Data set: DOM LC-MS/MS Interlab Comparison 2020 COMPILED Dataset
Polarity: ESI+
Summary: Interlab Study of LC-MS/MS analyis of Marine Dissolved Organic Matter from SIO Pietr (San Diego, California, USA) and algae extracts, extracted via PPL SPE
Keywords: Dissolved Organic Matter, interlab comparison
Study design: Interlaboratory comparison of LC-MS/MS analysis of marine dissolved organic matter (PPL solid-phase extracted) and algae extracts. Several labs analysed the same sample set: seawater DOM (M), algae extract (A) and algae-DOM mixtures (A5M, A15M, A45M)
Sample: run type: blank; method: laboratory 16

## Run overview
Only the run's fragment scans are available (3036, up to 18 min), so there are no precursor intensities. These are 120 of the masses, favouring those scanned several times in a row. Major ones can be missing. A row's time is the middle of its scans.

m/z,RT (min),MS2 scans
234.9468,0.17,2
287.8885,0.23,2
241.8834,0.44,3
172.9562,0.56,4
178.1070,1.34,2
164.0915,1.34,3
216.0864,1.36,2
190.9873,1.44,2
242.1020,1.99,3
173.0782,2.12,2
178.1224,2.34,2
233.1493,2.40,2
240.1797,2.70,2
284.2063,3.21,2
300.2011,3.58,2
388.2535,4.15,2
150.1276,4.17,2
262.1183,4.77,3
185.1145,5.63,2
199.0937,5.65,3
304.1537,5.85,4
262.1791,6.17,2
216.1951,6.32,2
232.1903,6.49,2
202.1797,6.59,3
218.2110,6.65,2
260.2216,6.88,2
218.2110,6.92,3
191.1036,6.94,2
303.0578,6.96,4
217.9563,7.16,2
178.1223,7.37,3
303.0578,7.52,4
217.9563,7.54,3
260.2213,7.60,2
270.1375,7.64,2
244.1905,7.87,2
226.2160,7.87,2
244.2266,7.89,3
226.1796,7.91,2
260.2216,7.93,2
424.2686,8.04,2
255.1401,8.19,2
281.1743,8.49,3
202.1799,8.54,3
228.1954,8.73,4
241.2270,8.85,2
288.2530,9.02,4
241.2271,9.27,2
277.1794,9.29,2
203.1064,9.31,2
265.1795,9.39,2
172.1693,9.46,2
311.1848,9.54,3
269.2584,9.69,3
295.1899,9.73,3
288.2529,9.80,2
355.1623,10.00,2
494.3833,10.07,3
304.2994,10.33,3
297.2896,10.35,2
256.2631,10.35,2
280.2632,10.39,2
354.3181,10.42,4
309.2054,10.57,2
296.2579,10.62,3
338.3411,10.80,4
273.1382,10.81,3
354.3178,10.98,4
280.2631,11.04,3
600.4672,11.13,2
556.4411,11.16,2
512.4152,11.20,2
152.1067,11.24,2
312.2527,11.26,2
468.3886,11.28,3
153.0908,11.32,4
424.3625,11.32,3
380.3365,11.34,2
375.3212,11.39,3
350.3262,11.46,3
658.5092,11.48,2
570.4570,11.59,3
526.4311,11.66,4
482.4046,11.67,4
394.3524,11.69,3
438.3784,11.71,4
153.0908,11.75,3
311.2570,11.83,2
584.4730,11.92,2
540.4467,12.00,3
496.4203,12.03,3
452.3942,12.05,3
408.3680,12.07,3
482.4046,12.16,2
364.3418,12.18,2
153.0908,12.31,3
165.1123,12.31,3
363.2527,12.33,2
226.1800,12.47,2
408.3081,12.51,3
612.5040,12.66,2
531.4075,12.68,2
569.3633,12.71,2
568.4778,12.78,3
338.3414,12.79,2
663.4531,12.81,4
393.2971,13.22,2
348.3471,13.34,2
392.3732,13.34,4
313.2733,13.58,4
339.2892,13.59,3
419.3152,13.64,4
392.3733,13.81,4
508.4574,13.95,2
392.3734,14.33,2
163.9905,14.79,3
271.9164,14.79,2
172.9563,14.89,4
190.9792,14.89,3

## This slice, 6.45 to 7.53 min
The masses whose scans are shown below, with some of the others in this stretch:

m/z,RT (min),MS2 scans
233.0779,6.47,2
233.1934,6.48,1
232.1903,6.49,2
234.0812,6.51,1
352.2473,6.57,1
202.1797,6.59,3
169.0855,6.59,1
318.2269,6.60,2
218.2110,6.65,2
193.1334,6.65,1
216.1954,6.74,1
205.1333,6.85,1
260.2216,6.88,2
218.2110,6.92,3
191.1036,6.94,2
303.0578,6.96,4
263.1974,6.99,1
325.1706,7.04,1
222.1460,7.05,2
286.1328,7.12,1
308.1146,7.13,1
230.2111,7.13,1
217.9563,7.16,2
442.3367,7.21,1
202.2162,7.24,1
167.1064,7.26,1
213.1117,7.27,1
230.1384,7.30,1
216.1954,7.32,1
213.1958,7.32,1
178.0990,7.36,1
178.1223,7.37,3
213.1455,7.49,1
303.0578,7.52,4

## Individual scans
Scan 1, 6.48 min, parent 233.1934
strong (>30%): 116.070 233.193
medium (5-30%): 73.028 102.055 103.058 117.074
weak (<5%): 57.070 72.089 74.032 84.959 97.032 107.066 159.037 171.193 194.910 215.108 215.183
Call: Ion C12H26NO3+, likely [M+H]+ of C12H25NO3; structure open. What was isolated is the M+1 isotope of that ion.

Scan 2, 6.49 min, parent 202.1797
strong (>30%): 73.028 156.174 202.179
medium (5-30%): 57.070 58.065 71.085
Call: Level 3: related to the [M+H]+ ion of a known compound, CCCCCCCCNC(C)(C)C(=O)O, with -CH2 (-14.0157 Da). Ion C11H24NO2+, neutral C11H23NO2. Most simply one CH2 fewer (demethylated form or lower homolog), position undetermined. The scaffold is a hypothesis.
Peak assignments: 57.070: C4H9+; 58.065: C3H8N+; 71.085: C5H11+; 73.028: C3H5O2+; 156.174: C10H22N+ (CH2O2 lost); 202.179: C11H24NO2+ precursor

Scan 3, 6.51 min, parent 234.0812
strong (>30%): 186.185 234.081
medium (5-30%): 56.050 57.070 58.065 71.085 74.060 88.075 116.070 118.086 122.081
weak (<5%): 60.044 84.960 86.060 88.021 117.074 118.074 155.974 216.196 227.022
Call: No annotation.

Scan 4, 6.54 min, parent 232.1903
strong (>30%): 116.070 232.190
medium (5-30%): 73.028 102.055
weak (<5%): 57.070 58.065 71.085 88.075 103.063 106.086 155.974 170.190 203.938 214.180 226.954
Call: Ion C12H26NO3+, likely [M+H]+ of C12H25NO3; structure open.
Peak assignments: 57.070: C4H9+; 71.085: C5H11+; 73.028: C3H5O2+; 102.055: C4H8NO2+; 106.086: C4H12NO2+; 116.070: C5H10NO2+; 170.190: C11H24N+ (CH2O3 lost); 214.180: C12H24NO2+ (H2O lost); 232.190: C12H26NO3+ precursor

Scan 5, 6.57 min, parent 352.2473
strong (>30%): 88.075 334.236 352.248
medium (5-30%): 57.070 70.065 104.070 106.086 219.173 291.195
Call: Ion C20H34NO4+, likely [M+H]+ of C20H33NO4; structure open.
Chance of each structure for C20H33NO4 [M+H]+: CC(C)(C)c1cc(CC(=O)N(CCO)CCO)cc(C(C)(C)C)c1O (in silico) (13%); not listed (87%)
Peak assignments: 57.070: C4H9+; 70.065: C4H8N+; 88.075: C4H10NO+; 104.070: C4H10NO2+; 106.086: C4H12NO2+; 219.173: C15H23O+; 291.195: C18H27O3+ (C2H7NO lost); 334.236: C20H32NO3+ (H2O lost); 352.248: C20H34NO4+ precursor

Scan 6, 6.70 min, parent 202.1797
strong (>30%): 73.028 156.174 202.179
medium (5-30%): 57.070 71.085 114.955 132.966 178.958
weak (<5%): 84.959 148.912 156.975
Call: Ion C11H24NO2+, likely [M+H]+ of C11H23NO2; structure open.
Chance of each structure for C11H23NO2 [M+H]+: 2-(octylamino)ethyl formate, CCCCCCCCNCCOC=O (23%); not listed (77%)
Peak assignments: 57.070: C4H9+; 71.085: C5H11+; 73.028: C3H5O2+; 156.174: C10H22N+ (CH2O2 lost); 202.179: C11H24NO2+ precursor

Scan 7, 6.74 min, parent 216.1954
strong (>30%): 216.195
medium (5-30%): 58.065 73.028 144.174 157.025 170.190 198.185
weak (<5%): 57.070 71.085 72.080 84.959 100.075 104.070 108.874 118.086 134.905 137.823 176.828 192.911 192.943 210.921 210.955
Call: Ion C12H26NO2+, likely [M+H]+ of C12H25NO2; structure open.
Peak assignments: 57.070: C4H9+; 58.065: C3H8N+; 71.085: C5H11+; 72.080: C4H10N+; 73.028: C3H5O2+; 100.075: C5H10NO+; 104.070: C4H10NO2+; 118.086: C5H12NO2+ (C7H14 lost); 144.174: C9H22N+ (C3H4O2 lost); 170.190: C11H24N+ (CH2O2 lost); 198.185: C12H24NO+ (H2O lost); 216.195: C12H26NO2+ precursor

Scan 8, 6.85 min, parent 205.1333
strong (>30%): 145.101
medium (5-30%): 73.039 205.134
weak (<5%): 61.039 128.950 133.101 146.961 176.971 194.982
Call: Ion C12H17N2O+, likely [M+H]+ of C12H16N2O; structure open.
Chance of each structure for C12H16N2O [M+H]+: 4-methyl-4-(4-methylphenyl)-1,3-diazinan-2-one, Cc1ccc(C2(C)CCNC(=O)N2)cc1 (11%); 5,5-dimethyl-4-phenyl-1,3-diazinan-2-one, CC1(C)CNC(=O)NC1c1ccccc1 (7%); 4-methyl-4-(3-methylphenyl)-1,3-diazinan-2-one, Cc1cccc(C2(C)CCNC(=O)N2)c1 (3%); not listed (79%)
Peak assignments: 73.039: C2H5N2O+; 133.101: C10H13+ (C2H4N2O lost); 145.101: C11H13+ (CH4N2O lost); 205.134: C12H17N2O+ precursor

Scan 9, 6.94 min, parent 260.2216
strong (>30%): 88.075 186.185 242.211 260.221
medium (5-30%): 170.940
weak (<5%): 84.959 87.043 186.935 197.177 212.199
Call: Composition C14H30NO3+; not identified further.
Peak assignments: 88.075: C4H10NO+; 186.185: C11H24NO+ (C3H6O2 lost); 242.211: C14H28NO2+ (H2O lost); 260.221: C14H30NO3+ precursor

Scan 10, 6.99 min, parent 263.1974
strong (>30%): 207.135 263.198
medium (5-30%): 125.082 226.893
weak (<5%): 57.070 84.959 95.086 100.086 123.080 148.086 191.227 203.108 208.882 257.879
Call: Ion C13H23N6+, likely [M+H]+ of C13H22N6; structure open.
Chance of each structure for C13H22N6 [M+H]+: CC(C)(C)Nc1nc(NC2CC2)nc(NC2CC2)n1 (in silico) (16%); C=CCNc1nc(NCC=C)nc(NC(C)(C)C)n1 (in silico) (3%); not listed (81%)
Peak assignments: 125.082: C5H9N4+; 207.135: C9H15N6+ (C4H8 lost); 263.198: C13H23N6+ precursor

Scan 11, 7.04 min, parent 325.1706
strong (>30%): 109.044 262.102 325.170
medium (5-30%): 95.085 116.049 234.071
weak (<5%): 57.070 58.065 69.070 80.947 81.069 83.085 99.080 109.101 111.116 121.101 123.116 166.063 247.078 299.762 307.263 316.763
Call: C20H21FN2O, [M+H]+: Citalopram or an isomer (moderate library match). CN(C)CCCC1(c2ccc(F)cc2)OCc2cc(C#N)ccc21.
Peak assignments: 109.044: C7H6F+; 116.049: C8H6N+; 262.102: C18H13FN+; 325.170: C20H22FN2O+ precursor

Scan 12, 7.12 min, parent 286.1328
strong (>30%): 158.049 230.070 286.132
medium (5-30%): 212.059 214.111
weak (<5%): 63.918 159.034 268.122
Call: Ion C11H20N5O2S+, likely [M+H]+ of C11H19N5O2S; structure open.
Chance of each structure for C11H19N5O2S [M+H]+: CSc1nc(NCCC(=O)O)nc(NC(C)(C)C)n1 (in silico) (6%); CNc1nc(NC(C)(C)C)nc(SCCC(=O)O)n1 (6%); not listed (88%)
Peak assignments: 212.059: C7H10N5OS+ (C4H10O lost); 214.111: C8H16N5S+ (C3H4O2 lost); 230.070: C7H12N5O2S+ (C4H8 lost); 286.132: C11H20N5O2S+ precursor

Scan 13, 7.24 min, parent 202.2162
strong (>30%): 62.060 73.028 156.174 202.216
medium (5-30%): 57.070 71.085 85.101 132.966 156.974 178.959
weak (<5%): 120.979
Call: Ion C12H28NO+, likely [M+H]+ of C12H27NO; structure open.
Chance of each structure for C12H27NO [M+H]+: 2-(decan-2-ylamino)ethanol, CCCCCCCCC(C)NCCO (34%); not listed (66%)
Peak assignments: 57.070: C4H9+; 62.060: C2H8NO+; 71.085: C5H11+; 85.101: C6H13+; 156.174: C10H22N+ (C2H6O lost); 202.216: C12H28NO+ precursor

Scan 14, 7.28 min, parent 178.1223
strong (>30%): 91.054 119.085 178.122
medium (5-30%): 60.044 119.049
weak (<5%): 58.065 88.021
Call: Ion C11H16NO+, likely [M+H]+ of C11H15NO; structure open.
Chance of each structure for C11H15NO [M+H]+: CC(=O)NC(C)Cc1ccccc1 (32%); N-methyl-N-(1-phenylpropan-2-yl)formamide, CC(Cc1ccccc1)N(C)C=O (4%); not listed (64%)
Peak assignments: 58.065: C3H8N+; 60.044: C2H6NO+; 91.054: C7H7+ (C4H9NO lost); 119.049: C8H7O+ (C3H9N lost); 119.085: C9H11+ (C2H5NO lost); 178.122: C11H16NO+ precursor

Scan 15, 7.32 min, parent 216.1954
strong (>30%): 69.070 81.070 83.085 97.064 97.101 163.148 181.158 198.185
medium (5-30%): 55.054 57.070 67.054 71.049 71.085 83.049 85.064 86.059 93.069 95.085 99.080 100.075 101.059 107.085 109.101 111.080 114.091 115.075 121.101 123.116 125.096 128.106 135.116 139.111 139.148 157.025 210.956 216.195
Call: Composition C12H26NO2+; not identified further.
Peak assignments: 55.054: C4H7+; 57.070: C4H9+; 67.054: C5H7+; 69.070: C5H9+; 71.049: C4H7O+; 71.085: C5H11+; 81.070: C6H9+; 83.049: C5H7O+; 83.085: C6H11+; 85.064: C5H9O+; 86.059: C4H8NO+; 93.069: C7H9+; 95.085: C7H11+; 97.064: C6H9O+; 97.101: C7H13+; 99.080: C6H11O+; 100.075: C5H10NO+; 101.059: C5H9O2+; 107.085: C8H11+; 109.101: C8H13+; 111.080: C7H11O+; 114.091: C6H12NO+; 115.075: C6H11O2+; 121.101: C9H13+; 123.116: C9H15+; 128.106: C7H14NO+ (C5H12O lost); 135.116: C10H15+; 139.111: C9H15O+; 139.148: C10H19+ (C2H7NO2 lost); 163.148: C12H19+ (2 H2O + NH3 lost); 181.158: C12H21O+ (H2O + NH3 lost); 198.185: C12H24NO+ (H2O lost); 216.195: C12H26NO2+ precursor

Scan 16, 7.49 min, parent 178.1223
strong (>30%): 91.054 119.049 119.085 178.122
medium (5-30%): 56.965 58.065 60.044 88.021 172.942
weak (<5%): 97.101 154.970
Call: Ion C11H16NO+, likely [M+H]+ of C11H15NO; structure open. Class: Benzene and substituted derivatives.
Chance of each structure for C11H15NO [M+H]+: CC(=O)NC(C)Cc1ccccc1 (17%); N-[(1R)-1-phenylpropyl]acetamide, CCC(NC(C)=O)c1ccccc1 (7%); not listed (76%)
Peak assignments: 58.065: C3H8N+; 60.044: C2H6NO+; 91.054: C7H7+ (C4H9NO lost); 119.049: C8H7O+ (C3H9N lost); 119.085: C9H11+ (C2H5NO lost); 178.122: C11H16NO+ precursor

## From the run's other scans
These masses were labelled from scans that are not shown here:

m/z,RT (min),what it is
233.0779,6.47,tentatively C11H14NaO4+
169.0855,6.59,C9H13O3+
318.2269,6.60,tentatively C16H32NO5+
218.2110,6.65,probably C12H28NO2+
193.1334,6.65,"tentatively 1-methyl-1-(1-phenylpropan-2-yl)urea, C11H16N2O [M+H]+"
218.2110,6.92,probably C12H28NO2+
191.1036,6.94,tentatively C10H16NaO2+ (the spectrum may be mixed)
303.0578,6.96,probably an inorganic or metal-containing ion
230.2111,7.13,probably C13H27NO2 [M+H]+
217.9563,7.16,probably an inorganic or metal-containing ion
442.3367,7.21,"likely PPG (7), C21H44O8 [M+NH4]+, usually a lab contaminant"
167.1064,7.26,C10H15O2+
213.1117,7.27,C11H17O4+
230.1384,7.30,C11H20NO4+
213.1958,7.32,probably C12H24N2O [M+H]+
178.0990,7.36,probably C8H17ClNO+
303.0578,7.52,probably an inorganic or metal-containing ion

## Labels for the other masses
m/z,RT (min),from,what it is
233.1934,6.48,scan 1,perhaps an isotope peak of C12H26NO3+
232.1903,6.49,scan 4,probably C12H25NO3 [M+H]+
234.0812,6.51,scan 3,unlabelled
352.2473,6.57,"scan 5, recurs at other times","probably C20H33NO4 [M+H]+ (perhaps background, or a peak's tail)"
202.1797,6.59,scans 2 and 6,probably C11H23NO2 [M+H]+
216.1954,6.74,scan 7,probably C12H25NO2 [M+H]+
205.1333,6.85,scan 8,probably C12H16N2O [M+H]+
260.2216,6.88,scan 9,C14H30NO3+
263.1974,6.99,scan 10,probably C13H22N6 [M+H]+
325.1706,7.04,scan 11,"tentatively Citalopram or an isomer, C20H21FN2O [M+H]+"
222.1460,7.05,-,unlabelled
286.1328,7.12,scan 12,probably C11H19N5O2S [M+H]+
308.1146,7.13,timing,probably [M+Na]+ of the molecule that gives 286.1328 (C11H19N5O2S)
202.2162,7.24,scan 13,probably C12H27NO [M+H]+
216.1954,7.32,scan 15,C12H26NO2+
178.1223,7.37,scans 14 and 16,probably C11H15NO [M+H]+
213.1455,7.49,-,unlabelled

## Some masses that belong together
- At 7.12 min, 2 masses probably come from one molecule, C11H19N5O2S: 286.1328 [M+H]+ and 308.1146 [M+Na]+.